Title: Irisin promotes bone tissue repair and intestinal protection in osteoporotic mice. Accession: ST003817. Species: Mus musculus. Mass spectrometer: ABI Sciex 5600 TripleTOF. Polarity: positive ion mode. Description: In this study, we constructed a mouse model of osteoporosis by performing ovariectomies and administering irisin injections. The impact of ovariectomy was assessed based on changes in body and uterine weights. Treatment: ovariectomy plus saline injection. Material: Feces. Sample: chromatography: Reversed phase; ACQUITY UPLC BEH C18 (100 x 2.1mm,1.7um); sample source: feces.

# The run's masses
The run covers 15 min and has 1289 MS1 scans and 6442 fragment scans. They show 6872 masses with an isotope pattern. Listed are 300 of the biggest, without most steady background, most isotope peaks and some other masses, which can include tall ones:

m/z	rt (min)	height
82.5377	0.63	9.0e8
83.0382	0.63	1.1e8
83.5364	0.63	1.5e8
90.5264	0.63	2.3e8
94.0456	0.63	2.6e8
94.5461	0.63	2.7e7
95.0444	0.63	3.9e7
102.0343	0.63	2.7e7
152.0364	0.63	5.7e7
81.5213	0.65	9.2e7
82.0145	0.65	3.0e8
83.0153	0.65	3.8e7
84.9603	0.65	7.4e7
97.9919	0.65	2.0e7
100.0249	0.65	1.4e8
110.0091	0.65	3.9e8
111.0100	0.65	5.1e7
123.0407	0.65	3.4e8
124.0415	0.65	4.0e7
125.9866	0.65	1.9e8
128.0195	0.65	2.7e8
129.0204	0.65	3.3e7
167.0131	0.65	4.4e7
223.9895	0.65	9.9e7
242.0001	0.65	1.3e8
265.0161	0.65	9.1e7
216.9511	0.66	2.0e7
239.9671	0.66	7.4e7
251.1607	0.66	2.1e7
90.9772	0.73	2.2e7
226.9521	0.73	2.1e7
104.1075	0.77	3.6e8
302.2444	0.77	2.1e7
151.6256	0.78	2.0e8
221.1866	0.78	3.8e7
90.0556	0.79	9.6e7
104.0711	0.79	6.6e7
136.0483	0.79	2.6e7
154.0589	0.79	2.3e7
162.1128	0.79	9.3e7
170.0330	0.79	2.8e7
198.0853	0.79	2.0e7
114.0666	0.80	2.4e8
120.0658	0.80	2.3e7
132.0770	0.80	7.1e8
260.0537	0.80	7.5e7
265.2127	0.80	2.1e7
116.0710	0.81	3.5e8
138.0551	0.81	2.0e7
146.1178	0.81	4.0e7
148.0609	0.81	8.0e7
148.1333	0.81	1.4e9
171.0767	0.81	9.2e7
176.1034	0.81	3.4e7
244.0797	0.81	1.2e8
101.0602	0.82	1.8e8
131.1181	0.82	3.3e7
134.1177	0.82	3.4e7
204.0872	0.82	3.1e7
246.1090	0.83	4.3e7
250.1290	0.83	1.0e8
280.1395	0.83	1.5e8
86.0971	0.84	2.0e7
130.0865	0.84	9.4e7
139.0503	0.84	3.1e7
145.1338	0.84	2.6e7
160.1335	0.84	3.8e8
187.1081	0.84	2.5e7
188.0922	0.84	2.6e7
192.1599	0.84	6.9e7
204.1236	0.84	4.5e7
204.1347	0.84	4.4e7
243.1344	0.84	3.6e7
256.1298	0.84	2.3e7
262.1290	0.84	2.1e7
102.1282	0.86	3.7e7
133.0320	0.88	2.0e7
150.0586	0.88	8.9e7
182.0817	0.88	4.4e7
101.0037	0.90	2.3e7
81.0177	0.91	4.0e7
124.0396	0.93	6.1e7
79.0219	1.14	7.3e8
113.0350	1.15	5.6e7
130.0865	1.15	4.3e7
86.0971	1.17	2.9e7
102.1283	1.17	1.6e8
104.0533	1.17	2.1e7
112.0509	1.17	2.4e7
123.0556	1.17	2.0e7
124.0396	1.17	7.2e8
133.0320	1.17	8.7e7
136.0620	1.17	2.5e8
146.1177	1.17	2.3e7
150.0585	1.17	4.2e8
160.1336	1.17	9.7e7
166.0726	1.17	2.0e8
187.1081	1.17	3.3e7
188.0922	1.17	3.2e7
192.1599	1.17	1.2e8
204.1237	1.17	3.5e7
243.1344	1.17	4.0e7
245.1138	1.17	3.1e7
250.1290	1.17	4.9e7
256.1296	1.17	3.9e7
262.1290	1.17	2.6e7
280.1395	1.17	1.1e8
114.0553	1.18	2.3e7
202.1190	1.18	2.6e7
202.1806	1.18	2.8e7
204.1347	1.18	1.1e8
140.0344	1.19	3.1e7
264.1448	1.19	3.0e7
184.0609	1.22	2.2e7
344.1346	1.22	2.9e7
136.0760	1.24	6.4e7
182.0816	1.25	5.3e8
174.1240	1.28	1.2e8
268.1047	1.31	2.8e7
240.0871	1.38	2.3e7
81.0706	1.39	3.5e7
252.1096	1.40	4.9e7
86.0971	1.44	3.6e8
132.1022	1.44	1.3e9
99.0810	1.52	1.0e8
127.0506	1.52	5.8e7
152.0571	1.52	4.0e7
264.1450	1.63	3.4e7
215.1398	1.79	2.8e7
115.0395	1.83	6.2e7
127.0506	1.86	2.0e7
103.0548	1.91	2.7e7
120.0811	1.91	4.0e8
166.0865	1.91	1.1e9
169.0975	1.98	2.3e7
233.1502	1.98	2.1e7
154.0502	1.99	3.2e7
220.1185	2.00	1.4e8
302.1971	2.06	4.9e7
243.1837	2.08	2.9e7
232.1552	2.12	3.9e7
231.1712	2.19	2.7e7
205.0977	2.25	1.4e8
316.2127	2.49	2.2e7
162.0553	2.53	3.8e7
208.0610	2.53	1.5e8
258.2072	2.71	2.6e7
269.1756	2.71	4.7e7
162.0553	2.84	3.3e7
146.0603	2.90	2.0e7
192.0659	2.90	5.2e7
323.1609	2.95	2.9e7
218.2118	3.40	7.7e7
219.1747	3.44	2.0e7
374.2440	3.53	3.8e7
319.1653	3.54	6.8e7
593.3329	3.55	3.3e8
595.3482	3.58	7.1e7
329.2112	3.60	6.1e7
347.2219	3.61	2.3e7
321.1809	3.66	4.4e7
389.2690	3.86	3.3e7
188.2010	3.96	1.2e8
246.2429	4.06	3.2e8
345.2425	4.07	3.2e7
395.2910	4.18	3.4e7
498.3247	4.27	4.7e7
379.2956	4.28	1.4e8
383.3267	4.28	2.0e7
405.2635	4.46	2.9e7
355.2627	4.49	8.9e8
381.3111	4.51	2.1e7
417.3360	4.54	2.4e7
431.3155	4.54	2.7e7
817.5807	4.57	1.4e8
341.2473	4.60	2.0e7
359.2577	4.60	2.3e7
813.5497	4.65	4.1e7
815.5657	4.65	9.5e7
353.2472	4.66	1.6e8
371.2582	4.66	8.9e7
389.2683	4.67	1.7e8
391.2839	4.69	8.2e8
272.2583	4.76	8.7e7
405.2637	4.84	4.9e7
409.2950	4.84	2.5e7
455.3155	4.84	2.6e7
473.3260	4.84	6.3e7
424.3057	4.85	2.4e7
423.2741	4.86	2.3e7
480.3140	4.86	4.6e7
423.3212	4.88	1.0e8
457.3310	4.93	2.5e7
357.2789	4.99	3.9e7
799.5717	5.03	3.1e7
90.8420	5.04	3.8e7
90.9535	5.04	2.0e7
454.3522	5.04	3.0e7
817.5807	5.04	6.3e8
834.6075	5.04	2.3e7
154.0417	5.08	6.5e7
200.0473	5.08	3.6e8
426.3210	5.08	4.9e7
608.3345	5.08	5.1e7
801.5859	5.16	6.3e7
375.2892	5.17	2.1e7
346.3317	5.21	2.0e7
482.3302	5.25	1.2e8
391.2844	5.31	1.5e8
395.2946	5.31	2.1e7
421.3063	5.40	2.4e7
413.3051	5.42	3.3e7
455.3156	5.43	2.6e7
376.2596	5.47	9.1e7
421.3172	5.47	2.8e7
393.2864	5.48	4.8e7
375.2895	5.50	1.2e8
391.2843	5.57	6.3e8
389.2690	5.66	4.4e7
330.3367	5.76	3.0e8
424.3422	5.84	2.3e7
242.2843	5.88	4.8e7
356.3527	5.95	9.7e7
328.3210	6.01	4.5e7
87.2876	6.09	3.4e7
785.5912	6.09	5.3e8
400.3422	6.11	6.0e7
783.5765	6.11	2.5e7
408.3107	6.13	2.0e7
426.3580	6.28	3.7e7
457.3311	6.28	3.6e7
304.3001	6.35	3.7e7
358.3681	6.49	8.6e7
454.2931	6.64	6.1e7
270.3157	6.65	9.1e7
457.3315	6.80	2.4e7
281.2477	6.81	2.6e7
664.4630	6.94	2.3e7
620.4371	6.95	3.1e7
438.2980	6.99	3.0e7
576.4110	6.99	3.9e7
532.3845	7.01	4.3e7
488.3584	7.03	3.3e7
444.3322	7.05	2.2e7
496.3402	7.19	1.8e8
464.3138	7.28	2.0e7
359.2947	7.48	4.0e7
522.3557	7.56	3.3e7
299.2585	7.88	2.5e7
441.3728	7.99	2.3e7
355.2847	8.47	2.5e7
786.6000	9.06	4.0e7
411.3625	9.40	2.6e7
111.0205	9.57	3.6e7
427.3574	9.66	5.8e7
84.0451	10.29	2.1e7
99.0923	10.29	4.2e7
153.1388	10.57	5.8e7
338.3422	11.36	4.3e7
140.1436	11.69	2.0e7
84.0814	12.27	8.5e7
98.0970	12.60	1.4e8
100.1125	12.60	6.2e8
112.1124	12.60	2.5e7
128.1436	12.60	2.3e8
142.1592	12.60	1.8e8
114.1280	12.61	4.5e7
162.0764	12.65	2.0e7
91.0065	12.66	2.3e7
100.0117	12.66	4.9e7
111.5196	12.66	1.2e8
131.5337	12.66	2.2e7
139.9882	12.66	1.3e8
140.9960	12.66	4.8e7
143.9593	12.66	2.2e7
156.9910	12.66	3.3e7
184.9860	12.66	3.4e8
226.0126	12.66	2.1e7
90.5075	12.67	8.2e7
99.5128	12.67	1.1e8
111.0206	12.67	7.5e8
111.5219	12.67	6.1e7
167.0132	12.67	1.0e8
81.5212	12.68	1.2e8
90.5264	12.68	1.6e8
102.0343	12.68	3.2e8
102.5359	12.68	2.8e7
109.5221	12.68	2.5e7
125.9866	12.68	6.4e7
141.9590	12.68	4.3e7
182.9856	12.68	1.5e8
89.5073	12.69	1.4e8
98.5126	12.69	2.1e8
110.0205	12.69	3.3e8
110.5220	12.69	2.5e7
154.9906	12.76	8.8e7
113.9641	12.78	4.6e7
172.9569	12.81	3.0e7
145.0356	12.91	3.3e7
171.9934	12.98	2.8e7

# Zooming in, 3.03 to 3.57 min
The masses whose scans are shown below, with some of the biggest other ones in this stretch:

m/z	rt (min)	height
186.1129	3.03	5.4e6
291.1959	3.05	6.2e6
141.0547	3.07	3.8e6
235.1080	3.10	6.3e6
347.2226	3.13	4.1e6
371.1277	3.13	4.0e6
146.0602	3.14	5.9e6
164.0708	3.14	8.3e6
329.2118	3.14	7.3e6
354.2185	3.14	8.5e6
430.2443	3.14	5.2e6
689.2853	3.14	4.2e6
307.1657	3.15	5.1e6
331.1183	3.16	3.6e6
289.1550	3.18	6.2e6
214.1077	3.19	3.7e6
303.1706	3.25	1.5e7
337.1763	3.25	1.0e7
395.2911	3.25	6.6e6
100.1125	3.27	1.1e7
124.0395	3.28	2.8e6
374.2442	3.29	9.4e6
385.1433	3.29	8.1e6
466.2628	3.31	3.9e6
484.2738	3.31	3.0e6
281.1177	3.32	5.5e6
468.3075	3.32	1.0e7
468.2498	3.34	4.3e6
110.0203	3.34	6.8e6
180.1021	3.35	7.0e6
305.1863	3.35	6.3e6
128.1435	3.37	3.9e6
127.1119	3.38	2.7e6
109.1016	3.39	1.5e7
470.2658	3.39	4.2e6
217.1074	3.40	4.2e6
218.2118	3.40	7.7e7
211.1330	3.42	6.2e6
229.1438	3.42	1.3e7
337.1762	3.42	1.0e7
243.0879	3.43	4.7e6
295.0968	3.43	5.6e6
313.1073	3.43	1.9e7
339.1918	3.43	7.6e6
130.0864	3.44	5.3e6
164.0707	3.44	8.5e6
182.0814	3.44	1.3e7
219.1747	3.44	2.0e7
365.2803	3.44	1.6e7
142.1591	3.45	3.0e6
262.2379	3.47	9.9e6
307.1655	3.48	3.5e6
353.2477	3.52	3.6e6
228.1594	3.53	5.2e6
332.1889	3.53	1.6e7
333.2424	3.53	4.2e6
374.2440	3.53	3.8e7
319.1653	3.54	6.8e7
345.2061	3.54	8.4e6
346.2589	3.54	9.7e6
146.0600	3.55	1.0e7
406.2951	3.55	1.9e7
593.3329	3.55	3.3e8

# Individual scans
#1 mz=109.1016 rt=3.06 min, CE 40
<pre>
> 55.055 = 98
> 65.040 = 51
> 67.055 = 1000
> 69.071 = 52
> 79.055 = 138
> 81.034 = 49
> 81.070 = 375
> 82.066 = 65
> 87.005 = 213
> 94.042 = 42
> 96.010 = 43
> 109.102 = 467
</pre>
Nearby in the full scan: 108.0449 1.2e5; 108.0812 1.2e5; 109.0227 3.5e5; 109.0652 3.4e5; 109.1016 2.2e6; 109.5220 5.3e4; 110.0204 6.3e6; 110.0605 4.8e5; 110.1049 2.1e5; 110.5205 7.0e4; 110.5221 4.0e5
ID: Composition C8H13+; not identified further.
Annotated peaks: 55.055 C4H7+ loss of C4H6; 65.040 C5H5+ loss of C3H8; 67.055 C5H7+ loss of C3H6; 69.071 C5H9+ loss of C3H4; 79.055 C6H7+ loss of C2H6; 81.070 C6H9+ loss of C2H4; 109.102 C8H13+ (precursor)

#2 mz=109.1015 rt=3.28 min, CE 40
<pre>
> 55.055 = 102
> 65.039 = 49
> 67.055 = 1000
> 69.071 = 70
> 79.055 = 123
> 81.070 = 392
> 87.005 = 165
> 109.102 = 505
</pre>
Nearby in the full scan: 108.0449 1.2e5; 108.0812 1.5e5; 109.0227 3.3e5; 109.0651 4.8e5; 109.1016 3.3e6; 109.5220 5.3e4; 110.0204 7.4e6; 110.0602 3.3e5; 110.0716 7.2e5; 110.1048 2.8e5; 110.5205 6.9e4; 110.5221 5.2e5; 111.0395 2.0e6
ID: Composition C8H13+; not identified further. May be an in-source fragment.
Annotated peaks: 55.055 C4H7+ loss of C4H6; 65.039 C5H5+ loss of C3H8; 67.055 C5H7+ loss of C3H6; 69.071 C5H9+ loss of C3H4; 79.055 C6H7+ loss of C2H6; 81.070 C6H9+ loss of C2H4; 109.102 C8H13+ (precursor)

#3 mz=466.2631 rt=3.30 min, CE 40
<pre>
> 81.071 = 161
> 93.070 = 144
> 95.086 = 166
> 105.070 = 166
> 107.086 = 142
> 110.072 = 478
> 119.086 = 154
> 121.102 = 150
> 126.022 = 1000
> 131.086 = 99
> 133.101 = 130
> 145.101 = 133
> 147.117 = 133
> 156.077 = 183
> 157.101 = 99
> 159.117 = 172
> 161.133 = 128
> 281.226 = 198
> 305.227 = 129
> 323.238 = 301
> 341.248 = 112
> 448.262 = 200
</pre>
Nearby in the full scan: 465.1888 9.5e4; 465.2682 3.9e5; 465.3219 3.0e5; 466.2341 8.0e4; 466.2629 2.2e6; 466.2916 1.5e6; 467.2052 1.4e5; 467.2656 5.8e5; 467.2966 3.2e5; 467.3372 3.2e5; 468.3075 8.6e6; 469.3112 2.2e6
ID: Tentative composition C25H40NO5S+. Likely class: Steroids and steroid derivatives.
Annotated peaks: 81.071 C6H9+; 93.070 C7H9+; 95.086 C7H11+; 105.070 C8H9+; 107.086 C8H11+; 119.086 C9H11+; 121.102 C9H13+; 126.022 C2H8NO3S+; 131.086 C10H11+; 133.101 C10H13+; 145.101 C11H13+; 147.117 C11H15+; 157.101 C12H13+; 159.117 C12H15+; 161.133 C12H17+; 281.226 C21H29+; 305.227 C23H29+; 323.238 C23H31O+; 341.248 C23H33O2+

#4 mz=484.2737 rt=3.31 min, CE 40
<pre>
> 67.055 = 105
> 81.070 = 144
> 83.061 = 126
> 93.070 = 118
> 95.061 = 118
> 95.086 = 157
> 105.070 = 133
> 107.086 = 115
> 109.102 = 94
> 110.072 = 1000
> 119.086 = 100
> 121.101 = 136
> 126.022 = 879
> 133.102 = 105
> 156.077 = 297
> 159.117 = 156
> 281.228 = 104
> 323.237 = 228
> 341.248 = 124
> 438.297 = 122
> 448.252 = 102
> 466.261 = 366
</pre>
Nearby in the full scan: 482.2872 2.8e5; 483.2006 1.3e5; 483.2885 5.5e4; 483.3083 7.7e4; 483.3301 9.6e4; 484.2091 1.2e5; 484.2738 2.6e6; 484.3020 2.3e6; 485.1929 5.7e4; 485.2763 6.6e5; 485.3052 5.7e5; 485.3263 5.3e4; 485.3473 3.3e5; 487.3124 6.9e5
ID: Composition C25H42NO6S+; not identified further. Likely class: Steroids and steroid derivatives.
Candidates, with the chance of each: CC(CC(=O)NCCS(=O)(=O)O)C1CCC2C3C(O)CC4CC(=O)CCC4(C)C3CCC12C as [M+H]+ (in silico) 0.09; CC(CC(=O)NCCS(=O)(=O)O)C1CCC2C3C(O)C(O)C4CC(O)CCC4(C)C3CCC12C as [M+H-H2O]+ (in silico) 0.03; something else 0.88
Annotated peaks: 67.055 C5H7+; 81.070 C6H9+; 93.070 C7H9+; 95.086 C7H11+; 105.070 C8H9+; 107.086 C8H11+; 109.102 C8H13+; 119.086 C9H11+; 121.101 C9H13+; 126.022 C2H8NO3S+; 133.102 C10H13+; 159.117 C12H15+; 281.228 C21H29+; 323.237 C23H31O+; 341.248 C23H33O2+; 448.252 C25H38NO4S+ loss of 2 H2O

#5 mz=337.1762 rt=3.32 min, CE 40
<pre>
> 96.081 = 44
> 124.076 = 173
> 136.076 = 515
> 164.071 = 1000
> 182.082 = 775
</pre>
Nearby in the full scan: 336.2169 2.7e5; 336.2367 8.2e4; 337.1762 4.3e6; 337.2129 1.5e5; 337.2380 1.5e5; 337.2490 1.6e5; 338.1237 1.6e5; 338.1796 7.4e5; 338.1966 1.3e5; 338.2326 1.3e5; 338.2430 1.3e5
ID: Formula C17H24N2O5 ([M+H]+), rings plus double bonds: 7. No structure assigned.
Annotated peaks: 96.081 C6H10N+; 124.076 C7H10NO+; 136.076 C8H10NO+; 164.071 C9H10NO2+; 182.082 C9H12NO3+

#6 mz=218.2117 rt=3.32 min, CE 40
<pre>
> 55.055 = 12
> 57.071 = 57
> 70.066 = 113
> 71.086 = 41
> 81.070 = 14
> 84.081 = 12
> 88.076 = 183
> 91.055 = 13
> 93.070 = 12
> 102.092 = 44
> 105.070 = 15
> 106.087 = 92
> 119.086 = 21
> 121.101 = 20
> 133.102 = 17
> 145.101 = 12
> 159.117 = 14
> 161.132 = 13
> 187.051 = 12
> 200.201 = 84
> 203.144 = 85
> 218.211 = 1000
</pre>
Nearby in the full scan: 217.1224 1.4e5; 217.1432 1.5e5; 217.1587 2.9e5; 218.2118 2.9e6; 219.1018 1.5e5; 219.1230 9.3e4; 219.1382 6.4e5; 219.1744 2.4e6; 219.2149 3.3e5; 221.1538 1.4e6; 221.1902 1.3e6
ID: Composition C12H28NO2+; not identified further.
Annotated peaks: 55.055 C4H7+; 57.071 C4H9+; 71.086 C5H11+; 81.070 C6H9+; 93.070 C7H9+; 200.201 C12H26NO+ loss of H2O; 218.211 C12H28NO2+ (precursor)

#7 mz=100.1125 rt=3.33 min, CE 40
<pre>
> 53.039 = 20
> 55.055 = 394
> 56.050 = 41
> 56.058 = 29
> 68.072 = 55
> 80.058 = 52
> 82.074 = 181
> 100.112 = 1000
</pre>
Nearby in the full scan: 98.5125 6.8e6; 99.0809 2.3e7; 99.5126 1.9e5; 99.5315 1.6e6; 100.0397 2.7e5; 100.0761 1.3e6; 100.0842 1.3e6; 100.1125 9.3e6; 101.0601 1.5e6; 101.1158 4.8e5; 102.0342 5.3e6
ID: Ion C6H14N+, likely [M+H]+ of C6H13N; structure open.
Candidates for C6H13N [M+H]+, with the chance of each: Hexamethyleneimine, C1CCCNCC1 0.07; Cyclohexylamine, NC1CCCCC1 0.05; CC1CCCCN1 0.05; something else 0.83
Annotated peaks: 53.039 C4H5+; 55.055 C4H7+ loss of C2H7N; 56.050 C3H6N+ loss of C3H8; 100.112 C6H14N+ (precursor)

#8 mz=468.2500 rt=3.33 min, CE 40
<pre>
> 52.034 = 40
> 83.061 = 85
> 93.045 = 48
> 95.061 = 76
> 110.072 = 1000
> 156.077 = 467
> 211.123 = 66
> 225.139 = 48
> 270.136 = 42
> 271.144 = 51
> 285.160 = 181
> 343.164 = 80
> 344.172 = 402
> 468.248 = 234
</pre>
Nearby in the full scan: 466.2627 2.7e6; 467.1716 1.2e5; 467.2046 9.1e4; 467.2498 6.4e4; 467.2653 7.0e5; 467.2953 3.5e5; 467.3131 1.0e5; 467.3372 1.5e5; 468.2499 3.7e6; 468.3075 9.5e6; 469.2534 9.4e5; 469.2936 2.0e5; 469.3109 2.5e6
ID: Tentative composition C26H34N3O5+. This spectrum alone may not be enough to confirm it. The spectrum may be mixed.
Annotated peaks: 83.061 C4H7N2+; 93.045 C5H5N2+; 95.061 C5H7N2+; 110.072 C5H8N3+; 156.077 C6H10N3O2+; 225.139 C15H17N2+; 285.160 C17H21N2O2+; 468.248 C26H34N3O5+ (precursor)

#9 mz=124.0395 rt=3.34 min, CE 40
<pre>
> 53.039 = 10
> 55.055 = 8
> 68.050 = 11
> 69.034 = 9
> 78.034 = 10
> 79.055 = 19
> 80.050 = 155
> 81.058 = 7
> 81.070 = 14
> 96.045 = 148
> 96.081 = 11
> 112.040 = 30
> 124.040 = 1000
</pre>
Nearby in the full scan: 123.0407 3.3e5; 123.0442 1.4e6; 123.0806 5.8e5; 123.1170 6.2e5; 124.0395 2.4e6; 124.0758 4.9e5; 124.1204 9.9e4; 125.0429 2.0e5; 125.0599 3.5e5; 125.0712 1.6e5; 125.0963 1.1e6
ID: Putatively nicotinic acid (C6H5NO2, [M+H]+): O=C(O)c1cccnc1 Alternative with the same formula: Isonicotinic acid (O=C(O)c1ccncc1). Class: Organoheterocyclic compounds / Pyridines and derivatives.
Annotated peaks: 53.039 C4H5+ loss of C2HNO2; 68.050 C4H6N+ loss of C2O2; 78.034 C5H4N+ loss of CH2O2; 80.050 C5H6N+ loss of CO2; 96.045 C5H6NO+ loss of CO; 124.040 C6H6NO2+ (precursor)

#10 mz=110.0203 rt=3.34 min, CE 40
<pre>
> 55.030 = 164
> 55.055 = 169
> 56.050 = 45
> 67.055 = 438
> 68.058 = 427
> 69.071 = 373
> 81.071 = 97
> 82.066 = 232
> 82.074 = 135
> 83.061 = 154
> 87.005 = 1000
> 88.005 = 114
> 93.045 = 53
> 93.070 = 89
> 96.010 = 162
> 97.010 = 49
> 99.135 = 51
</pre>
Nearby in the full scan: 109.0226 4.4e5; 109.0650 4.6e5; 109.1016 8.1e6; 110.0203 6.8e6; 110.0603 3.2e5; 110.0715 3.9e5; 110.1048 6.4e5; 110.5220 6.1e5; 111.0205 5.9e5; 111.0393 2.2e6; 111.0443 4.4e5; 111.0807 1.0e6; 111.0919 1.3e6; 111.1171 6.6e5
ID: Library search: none. No formula scored well.

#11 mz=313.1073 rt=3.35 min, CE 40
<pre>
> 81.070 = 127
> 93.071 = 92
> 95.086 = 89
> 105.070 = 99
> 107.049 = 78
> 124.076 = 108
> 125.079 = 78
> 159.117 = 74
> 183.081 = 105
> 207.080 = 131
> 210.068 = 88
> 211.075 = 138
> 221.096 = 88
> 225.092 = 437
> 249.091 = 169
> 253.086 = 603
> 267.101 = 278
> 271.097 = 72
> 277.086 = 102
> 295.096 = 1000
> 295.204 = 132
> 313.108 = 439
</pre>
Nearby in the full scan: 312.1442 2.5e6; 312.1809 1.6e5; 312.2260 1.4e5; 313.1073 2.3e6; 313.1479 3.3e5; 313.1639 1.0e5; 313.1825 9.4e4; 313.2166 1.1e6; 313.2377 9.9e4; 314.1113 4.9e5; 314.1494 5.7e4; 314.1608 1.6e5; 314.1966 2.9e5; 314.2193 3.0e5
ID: Composition C18H17O5+; not identified further.
Annotated peaks: 81.070 C6H9+; 93.071 C7H9+; 95.086 C7H11+; 105.070 C8H9+; 107.049 C7H7O+; 183.081 C13H11O+; 207.080 C15H11O+; 211.075 C14H11O2+; 221.096 C16H13O+ loss of C2H4O4; 225.092 C15H13O2+ loss of C3H4O3; 253.086 C16H13O3+ loss of C2H4O2; 271.097 C16H15O4+ loss of C2H2O; 277.086 C18H13O3+ loss of 2 H2O; 295.096 C18H15O4+ loss of H2O; 313.108 C18H17O5+ (precursor)

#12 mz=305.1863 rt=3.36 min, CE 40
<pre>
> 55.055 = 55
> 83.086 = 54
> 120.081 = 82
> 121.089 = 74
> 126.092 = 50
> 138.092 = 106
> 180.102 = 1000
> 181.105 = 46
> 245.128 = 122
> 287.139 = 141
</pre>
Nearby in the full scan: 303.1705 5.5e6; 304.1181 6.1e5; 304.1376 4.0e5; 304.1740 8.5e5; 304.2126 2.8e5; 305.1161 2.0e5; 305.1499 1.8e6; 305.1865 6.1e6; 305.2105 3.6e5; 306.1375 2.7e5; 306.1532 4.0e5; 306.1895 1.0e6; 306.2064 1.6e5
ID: Composition C17H25N2O3+; not identified further.

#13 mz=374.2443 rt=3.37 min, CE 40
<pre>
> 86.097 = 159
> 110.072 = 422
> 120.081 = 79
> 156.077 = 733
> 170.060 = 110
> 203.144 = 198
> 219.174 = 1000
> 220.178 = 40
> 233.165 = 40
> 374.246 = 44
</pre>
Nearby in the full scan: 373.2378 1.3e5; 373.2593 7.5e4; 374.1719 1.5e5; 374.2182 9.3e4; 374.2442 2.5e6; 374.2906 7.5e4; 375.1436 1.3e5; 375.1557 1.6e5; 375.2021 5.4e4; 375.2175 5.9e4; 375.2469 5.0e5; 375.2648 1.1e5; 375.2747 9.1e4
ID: Ion C21H32N3O3+, likely [M+H]+ of C21H31N3O3; structure open. Likely class: Carboxylic acids and derivatives.
Candidates for C21H31N3O3 [M+H]+, with the chance of each: CC(C)(C)c1cc(CNC(Cc2cnc[nH]2)C(=O)O)cc(C(C)(C)C)c1O (in silico) 0.20; something else 0.80
Annotated peaks: 86.097 C5H12N+; 110.072 C5H8N3+; 120.081 C8H10N+; 156.077 C6H10N3O2+; 170.060 C11H8NO+; 203.144 C14H19O+; 219.174 C15H23O+; 233.165 C14H21N2O+; 374.246 C21H32N3O3+ (precursor)

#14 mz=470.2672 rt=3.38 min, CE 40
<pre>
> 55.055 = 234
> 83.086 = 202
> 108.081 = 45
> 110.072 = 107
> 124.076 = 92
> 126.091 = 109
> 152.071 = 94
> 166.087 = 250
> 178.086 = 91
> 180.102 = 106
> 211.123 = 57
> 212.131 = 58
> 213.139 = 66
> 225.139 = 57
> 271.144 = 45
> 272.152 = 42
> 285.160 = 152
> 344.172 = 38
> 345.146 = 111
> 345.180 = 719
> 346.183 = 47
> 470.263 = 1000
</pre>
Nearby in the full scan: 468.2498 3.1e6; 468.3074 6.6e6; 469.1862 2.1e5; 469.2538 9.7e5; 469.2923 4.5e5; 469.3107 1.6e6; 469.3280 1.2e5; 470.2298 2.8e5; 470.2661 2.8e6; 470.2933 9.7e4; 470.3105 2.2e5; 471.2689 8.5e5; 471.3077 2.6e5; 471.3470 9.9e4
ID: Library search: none. No formula scored well. By mass alone: 124.076 C7H10NO+, 108.081 C7H10N+, 83.086 C6H11+, 55.055 C4H7+.

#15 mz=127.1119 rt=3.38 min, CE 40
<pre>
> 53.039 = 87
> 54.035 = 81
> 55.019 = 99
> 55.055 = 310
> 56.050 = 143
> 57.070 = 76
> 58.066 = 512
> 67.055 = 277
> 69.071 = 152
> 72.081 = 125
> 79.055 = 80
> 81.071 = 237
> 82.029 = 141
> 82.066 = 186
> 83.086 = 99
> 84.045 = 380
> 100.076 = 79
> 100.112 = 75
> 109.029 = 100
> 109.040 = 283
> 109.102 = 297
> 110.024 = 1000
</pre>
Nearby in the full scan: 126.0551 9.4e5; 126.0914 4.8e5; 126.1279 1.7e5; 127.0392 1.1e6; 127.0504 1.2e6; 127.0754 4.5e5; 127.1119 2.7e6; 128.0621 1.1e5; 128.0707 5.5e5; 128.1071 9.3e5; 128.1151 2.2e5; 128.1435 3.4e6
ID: Composition C8H15O+; not identified further. The spectrum may be mixed.

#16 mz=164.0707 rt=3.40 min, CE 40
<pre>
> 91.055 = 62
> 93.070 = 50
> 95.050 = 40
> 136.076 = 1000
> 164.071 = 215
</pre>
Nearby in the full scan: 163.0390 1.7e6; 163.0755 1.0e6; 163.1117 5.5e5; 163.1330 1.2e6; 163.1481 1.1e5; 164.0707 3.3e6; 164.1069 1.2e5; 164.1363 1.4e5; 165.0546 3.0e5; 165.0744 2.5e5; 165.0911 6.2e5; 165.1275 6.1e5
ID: Composition C9H10NO2+; not identified further.
Annotated peaks: 91.055 C7H7+ loss of C2H3NO2; 93.070 C7H9+ loss of C2HNO2; 95.050 C6H7O+ loss of C3H3NO; 136.076 C8H10NO+ loss of CO; 164.071 C9H10NO2+ (precursor)

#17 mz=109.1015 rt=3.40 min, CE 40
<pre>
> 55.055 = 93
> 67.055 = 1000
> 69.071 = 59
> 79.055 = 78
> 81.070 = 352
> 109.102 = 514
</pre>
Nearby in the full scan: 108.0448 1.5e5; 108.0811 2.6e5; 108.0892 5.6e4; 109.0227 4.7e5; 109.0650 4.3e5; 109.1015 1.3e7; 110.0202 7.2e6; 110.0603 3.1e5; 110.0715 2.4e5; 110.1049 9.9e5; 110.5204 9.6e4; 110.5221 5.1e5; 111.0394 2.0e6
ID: Composition C8H13+; not identified further.
Annotated peaks: 55.055 C4H7+ loss of C4H6; 67.055 C5H7+ loss of C3H6; 69.071 C5H9+ loss of C3H4; 79.055 C6H7+ loss of C2H6; 81.070 C6H9+ loss of C2H4; 109.102 C8H13+ (precursor)

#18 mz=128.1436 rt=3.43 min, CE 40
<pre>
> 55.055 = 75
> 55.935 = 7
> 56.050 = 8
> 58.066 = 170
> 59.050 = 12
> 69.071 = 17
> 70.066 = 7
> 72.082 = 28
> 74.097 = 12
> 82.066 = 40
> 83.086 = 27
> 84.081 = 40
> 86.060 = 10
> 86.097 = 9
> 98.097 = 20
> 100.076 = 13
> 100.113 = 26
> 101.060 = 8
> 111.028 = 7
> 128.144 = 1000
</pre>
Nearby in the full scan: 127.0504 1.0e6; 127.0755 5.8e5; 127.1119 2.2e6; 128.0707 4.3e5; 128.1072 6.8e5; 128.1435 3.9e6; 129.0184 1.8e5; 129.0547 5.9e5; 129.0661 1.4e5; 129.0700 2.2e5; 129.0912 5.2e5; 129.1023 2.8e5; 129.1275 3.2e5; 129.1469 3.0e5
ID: Composition C8H18N+; not identified further.
Annotated peaks: 55.055 C4H7+ loss of C4H11N; 56.050 C3H6N+ loss of C5H12; 58.066 C3H8N+ loss of C5H10; 69.071 C5H9+ loss of C3H9N; 70.066 C4H8N+ loss of C4H10; 72.082 C4H10N+ loss of C4H8; 74.097 C4H12N+ loss of C4H6; 83.086 C6H11+ loss of C2H7N; 84.081 C5H10N+ loss of C3H8; 86.097 C5H12N+ loss of C3H6; 98.097 C6H12N+ loss of C2H6; 100.113 C6H14N+ loss of C2H4; 128.144 C8H18N+ (precursor)

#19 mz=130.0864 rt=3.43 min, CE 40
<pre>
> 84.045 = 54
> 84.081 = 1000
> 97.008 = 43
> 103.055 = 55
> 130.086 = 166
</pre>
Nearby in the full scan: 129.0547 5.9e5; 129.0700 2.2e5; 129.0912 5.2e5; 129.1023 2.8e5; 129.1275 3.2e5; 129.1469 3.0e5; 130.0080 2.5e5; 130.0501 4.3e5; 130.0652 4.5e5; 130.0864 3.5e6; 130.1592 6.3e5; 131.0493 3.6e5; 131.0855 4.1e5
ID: Composition C6H12NO2+; not identified further. May be an in-source fragment.
Annotated peaks: 84.045 C4H6NO+ loss of C2H6O; 84.081 C5H10N+ loss of CH2O2; 130.086 C6H12NO2+ (precursor)

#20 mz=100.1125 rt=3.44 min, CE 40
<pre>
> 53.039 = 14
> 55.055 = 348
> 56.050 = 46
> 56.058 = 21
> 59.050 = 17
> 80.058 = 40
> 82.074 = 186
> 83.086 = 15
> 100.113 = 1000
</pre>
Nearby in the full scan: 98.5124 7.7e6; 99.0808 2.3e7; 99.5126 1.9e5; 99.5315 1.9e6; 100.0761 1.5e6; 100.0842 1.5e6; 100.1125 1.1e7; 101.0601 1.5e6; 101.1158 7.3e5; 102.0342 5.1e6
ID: Ion C6H14N+, likely [M+H]+ of C6H13N; structure open.
Candidates for C6H13N [M+H]+, with the chance of each: Hexamethyleneimine, C1CCCNCC1 0.07; Cyclohexylamine, NC1CCCCC1 0.05; CC1CCCCN1 0.05; something else 0.83
Annotated peaks: 53.039 C4H5+; 55.055 C4H7+ loss of C2H7N; 56.050 C3H6N+ loss of C3H8; 83.086 C6H11+ loss of NH3; 100.113 C6H14N+ (precursor)

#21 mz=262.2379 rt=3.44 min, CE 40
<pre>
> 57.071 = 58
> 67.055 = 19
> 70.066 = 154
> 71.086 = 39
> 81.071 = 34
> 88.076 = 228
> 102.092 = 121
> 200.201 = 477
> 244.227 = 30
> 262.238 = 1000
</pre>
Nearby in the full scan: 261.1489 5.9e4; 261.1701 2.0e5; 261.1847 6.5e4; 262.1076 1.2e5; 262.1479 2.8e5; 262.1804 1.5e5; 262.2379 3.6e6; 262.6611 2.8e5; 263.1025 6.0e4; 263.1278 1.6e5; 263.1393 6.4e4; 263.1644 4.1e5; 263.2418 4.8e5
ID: [M+H]+ of C14H31NO3; best candidate, uncertain: 2-[2-(2-hydroxyethoxy)ethyl-octylamino]ethanol, CCCCCCCCN(CCO)CCOCCO. Likely class: Organonitrogen compounds.
Candidates for C14H31NO3 [M+H]+, with the chance of each: 2-[2-(2-hydroxyethoxy)ethyl-octylamino]ethanol, CCCCCCCCN(CCO)CCOCCO 0.68; something else 0.32
Annotated peaks: 57.071 C4H9+; 67.055 C5H7+; 70.066 C4H8N+; 71.086 C5H11+; 81.071 C6H9+; 88.076 C4H10NO+; 102.092 C5H12NO+; 200.201 C12H26NO+ loss of C2H6O2; 262.238 C14H32NO3+ (precursor)

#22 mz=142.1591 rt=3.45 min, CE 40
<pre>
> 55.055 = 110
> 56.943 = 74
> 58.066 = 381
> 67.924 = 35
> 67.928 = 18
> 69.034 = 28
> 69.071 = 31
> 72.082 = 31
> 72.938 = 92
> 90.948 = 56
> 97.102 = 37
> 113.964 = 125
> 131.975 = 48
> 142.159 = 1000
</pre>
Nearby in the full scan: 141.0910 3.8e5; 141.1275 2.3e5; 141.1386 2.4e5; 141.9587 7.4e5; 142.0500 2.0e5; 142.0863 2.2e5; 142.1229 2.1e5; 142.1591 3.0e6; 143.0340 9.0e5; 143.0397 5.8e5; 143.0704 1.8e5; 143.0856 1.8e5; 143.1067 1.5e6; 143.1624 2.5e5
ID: Composition C9H20N+; not identified further.
Annotated peaks: 55.055 C4H7+ loss of C5H13N; 58.066 C3H8N+ loss of C6H12; 69.071 C5H9+ loss of C4H11N; 72.082 C4H10N+ loss of C5H10; 97.102 C7H13+ loss of C2H7N; 142.159 C9H20N+ (precursor)

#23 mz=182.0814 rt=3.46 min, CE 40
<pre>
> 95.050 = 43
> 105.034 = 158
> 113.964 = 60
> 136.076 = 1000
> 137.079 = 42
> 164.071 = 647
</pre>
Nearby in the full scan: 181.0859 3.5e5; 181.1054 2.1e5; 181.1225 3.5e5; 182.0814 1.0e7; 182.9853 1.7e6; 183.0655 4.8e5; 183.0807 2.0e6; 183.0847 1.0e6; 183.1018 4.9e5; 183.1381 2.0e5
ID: Level 3: related to the [M+H-H2O]+ ion of 3,4-dihydroxyphenylglycol, OCC(O)c1ccc(O)c(O)c1, with +CH3N (+29.0265 Da). (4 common, 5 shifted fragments) Ion formula C9H12NO3+. The scaffold is a hypothesis.
Annotated peaks: 95.050 C6H7O+ loss of C3H5NO2; 136.076 C8H10NO+ loss of CH2O2; 164.071 C9H10NO2+ loss of H2O

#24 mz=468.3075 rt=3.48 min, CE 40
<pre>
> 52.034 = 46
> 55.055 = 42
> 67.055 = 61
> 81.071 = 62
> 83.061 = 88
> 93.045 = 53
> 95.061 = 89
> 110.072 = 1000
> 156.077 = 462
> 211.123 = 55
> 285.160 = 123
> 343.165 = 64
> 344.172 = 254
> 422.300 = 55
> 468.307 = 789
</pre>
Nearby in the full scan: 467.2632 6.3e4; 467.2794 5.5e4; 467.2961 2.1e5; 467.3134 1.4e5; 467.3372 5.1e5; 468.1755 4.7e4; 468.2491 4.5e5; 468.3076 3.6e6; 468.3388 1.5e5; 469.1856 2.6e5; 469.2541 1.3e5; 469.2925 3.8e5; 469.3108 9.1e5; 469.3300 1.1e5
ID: Composition C24H42N3O6+; not identified further. This ion alone may not settle the call.
Annotated peaks: 55.055 C4H7+; 67.055 C5H7+; 81.071 C6H9+; 83.061 C4H7N2+; 93.045 C5H5N2+; 95.061 C5H7N2+; 110.072 C5H8N3+; 156.077 C6H10N3O2+; 211.123 C14H15N2+; 468.307 C24H42N3O6+ (precursor)

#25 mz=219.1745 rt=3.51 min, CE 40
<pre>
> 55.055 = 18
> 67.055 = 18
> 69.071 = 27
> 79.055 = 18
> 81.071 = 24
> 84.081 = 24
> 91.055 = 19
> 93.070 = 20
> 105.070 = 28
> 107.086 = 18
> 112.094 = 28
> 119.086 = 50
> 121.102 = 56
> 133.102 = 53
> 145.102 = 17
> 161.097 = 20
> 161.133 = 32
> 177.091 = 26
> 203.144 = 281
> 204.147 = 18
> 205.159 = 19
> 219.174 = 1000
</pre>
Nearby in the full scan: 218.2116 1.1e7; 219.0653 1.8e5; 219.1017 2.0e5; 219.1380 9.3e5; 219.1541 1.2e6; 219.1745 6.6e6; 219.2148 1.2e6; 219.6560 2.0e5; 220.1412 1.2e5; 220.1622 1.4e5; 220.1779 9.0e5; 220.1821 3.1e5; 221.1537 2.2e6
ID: Composition C15H23O+; not identified further. Likely class: Benzene and substituted derivatives.
Annotated peaks: 55.055 C4H7+; 67.055 C5H7+; 69.071 C5H9+; 79.055 C6H7+; 81.071 C6H9+; 91.055 C7H7+; 93.070 C7H9+; 105.070 C8H9+; 107.086 C8H11+; 119.086 C9H11+; 121.102 C9H13+ loss of C6H10O; 133.102 C10H13+ loss of C5H10O; 145.102 C11H13+ loss of C4H10O; 161.097 C11H13O+ loss of C4H10; 161.133 C12H17+ loss of C3H6O; 203.144 C14H19O+ loss of CH4; 205.159 C14H21O+ loss of CH2; 219.174 C15H23O+ (precursor)

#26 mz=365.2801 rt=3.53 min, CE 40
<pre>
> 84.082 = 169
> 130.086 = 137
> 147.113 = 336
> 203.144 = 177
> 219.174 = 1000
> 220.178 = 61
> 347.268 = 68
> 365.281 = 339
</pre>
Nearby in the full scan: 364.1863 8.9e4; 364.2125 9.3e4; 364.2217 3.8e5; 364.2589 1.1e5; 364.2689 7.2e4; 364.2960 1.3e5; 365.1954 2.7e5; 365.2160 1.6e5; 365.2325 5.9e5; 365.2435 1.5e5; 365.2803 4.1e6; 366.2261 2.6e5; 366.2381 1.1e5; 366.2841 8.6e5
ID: Ion C21H37N2O3+, likely [M+H]+ of C21H36N2O3; structure open. Likely class: Carboxylic acids and derivatives.
Candidates for C21H36N2O3 [M+H]+, with the chance of each: CC(C)(C)c1cc(CNCCCCC(N)C(=O)O)cc(C(C)(C)C)c1O (in silico) 0.20; something else 0.80
Annotated peaks: 84.082 C5H10N+; 130.086 C6H12NO2+; 147.113 C6H15N2O2+; 203.144 C14H19O+; 219.174 C15H23O+; 365.281 C21H37N2O3+ (precursor)

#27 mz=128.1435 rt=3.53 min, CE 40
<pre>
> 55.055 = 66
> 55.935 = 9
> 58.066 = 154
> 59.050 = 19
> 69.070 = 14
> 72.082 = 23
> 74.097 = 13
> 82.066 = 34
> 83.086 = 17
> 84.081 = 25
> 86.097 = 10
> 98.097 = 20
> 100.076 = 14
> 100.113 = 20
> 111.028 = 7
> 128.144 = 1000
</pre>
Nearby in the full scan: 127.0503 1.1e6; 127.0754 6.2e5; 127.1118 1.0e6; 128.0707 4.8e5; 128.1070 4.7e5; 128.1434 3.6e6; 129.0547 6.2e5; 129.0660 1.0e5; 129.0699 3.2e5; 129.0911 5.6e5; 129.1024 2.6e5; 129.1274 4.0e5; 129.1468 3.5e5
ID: Composition C8H18N+; not identified further.
Annotated peaks: 55.055 C4H7+ loss of C4H11N; 58.066 C3H8N+ loss of C5H10; 69.070 C5H9+ loss of C3H9N; 72.082 C4H10N+ loss of C4H8; 74.097 C4H12N+ loss of C4H6; 83.086 C6H11+ loss of C2H7N; 84.081 C5H10N+ loss of C3H8; 86.097 C5H12N+ loss of C3H6; 98.097 C6H12N+ loss of C2H6; 100.113 C6H14N+ loss of C2H4; 128.144 C8H18N+ (precursor)

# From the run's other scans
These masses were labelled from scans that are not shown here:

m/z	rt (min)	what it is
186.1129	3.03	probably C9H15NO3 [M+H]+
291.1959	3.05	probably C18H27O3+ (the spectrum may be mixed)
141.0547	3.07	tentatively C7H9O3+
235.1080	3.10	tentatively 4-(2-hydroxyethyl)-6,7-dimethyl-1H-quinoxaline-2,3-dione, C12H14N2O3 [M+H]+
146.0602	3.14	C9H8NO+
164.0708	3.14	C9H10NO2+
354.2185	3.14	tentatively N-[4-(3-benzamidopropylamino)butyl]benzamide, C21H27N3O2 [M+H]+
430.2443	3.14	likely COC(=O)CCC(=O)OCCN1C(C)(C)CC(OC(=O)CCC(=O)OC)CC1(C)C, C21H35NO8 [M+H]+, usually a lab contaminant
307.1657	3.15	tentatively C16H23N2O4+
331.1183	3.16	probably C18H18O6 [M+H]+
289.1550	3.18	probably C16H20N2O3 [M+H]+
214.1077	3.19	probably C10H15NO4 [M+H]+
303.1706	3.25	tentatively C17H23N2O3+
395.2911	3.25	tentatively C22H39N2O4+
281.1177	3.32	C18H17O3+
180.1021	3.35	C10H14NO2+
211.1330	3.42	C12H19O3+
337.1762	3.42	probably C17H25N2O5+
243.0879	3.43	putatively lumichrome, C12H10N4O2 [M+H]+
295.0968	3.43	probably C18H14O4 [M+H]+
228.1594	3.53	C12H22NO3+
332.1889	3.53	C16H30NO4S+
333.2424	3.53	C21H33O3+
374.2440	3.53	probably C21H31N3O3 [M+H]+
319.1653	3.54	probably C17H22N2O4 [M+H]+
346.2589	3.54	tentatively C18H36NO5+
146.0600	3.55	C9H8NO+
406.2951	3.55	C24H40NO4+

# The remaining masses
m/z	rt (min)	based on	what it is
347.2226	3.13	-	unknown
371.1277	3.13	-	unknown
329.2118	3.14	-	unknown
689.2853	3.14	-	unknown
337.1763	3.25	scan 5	probably C17H24N2O5 [M+H]+
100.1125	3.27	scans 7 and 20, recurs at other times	probably C6H13N [M+H]+ (perhaps background, or a peak's tail)
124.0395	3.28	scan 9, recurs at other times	putatively nicotinic acid or an isomer, C6H5NO2 [M+H]+ (perhaps background, or a peak's tail)
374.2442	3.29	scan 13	probably C21H31N3O3 [M+H]+
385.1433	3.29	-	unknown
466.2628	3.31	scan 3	tentatively C25H40NO5S+
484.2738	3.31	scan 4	C25H42NO6S+
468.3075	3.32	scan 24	probably C24H42N3O6+
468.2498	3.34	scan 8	tentatively C26H34N3O5+ (the spectrum may be mixed)
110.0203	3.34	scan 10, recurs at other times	unknown (perhaps background, or a peak's tail)
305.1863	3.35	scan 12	probably C17H25N2O3+
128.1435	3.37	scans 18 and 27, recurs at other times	C8H18N+ (perhaps background, or a peak's tail)
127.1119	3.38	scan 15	probably C8H15O+ (the spectrum may be mixed)
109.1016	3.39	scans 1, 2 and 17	C8H13+
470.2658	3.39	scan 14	unknown
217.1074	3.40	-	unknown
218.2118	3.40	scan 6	C12H28NO2+
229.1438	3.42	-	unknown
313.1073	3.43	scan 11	C18H17O5+
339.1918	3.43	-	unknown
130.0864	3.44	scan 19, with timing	C6H12NO2+, probably an in-source fragment of the molecule that gives 365.2803 (C21H36N2O3)
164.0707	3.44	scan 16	C9H10NO2+
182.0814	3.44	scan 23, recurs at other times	C9H12NO3+ (perhaps background, or a peak's tail)
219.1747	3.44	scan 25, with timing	C15H23O+, probably an in-source fragment of the molecule that gives 365.2803 (C21H36N2O3)
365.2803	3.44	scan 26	probably C21H36N2O3 [M+H]+
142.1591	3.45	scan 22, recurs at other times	C9H20N+ (perhaps background, or a peak's tail)
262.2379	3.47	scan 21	tentatively 2-[2-(2-hydroxyethoxy)ethyl-octylamino]ethanol, C14H31NO3 [M+H]+, usually a lab contaminant
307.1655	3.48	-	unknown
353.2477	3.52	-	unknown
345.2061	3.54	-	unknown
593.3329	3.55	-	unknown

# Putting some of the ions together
- At 3.44 min, 3 masses probably come from one molecule, C21H36N2O3: 365.2803 [M+H]+, 130.0864 fragment and 219.1747 fragment.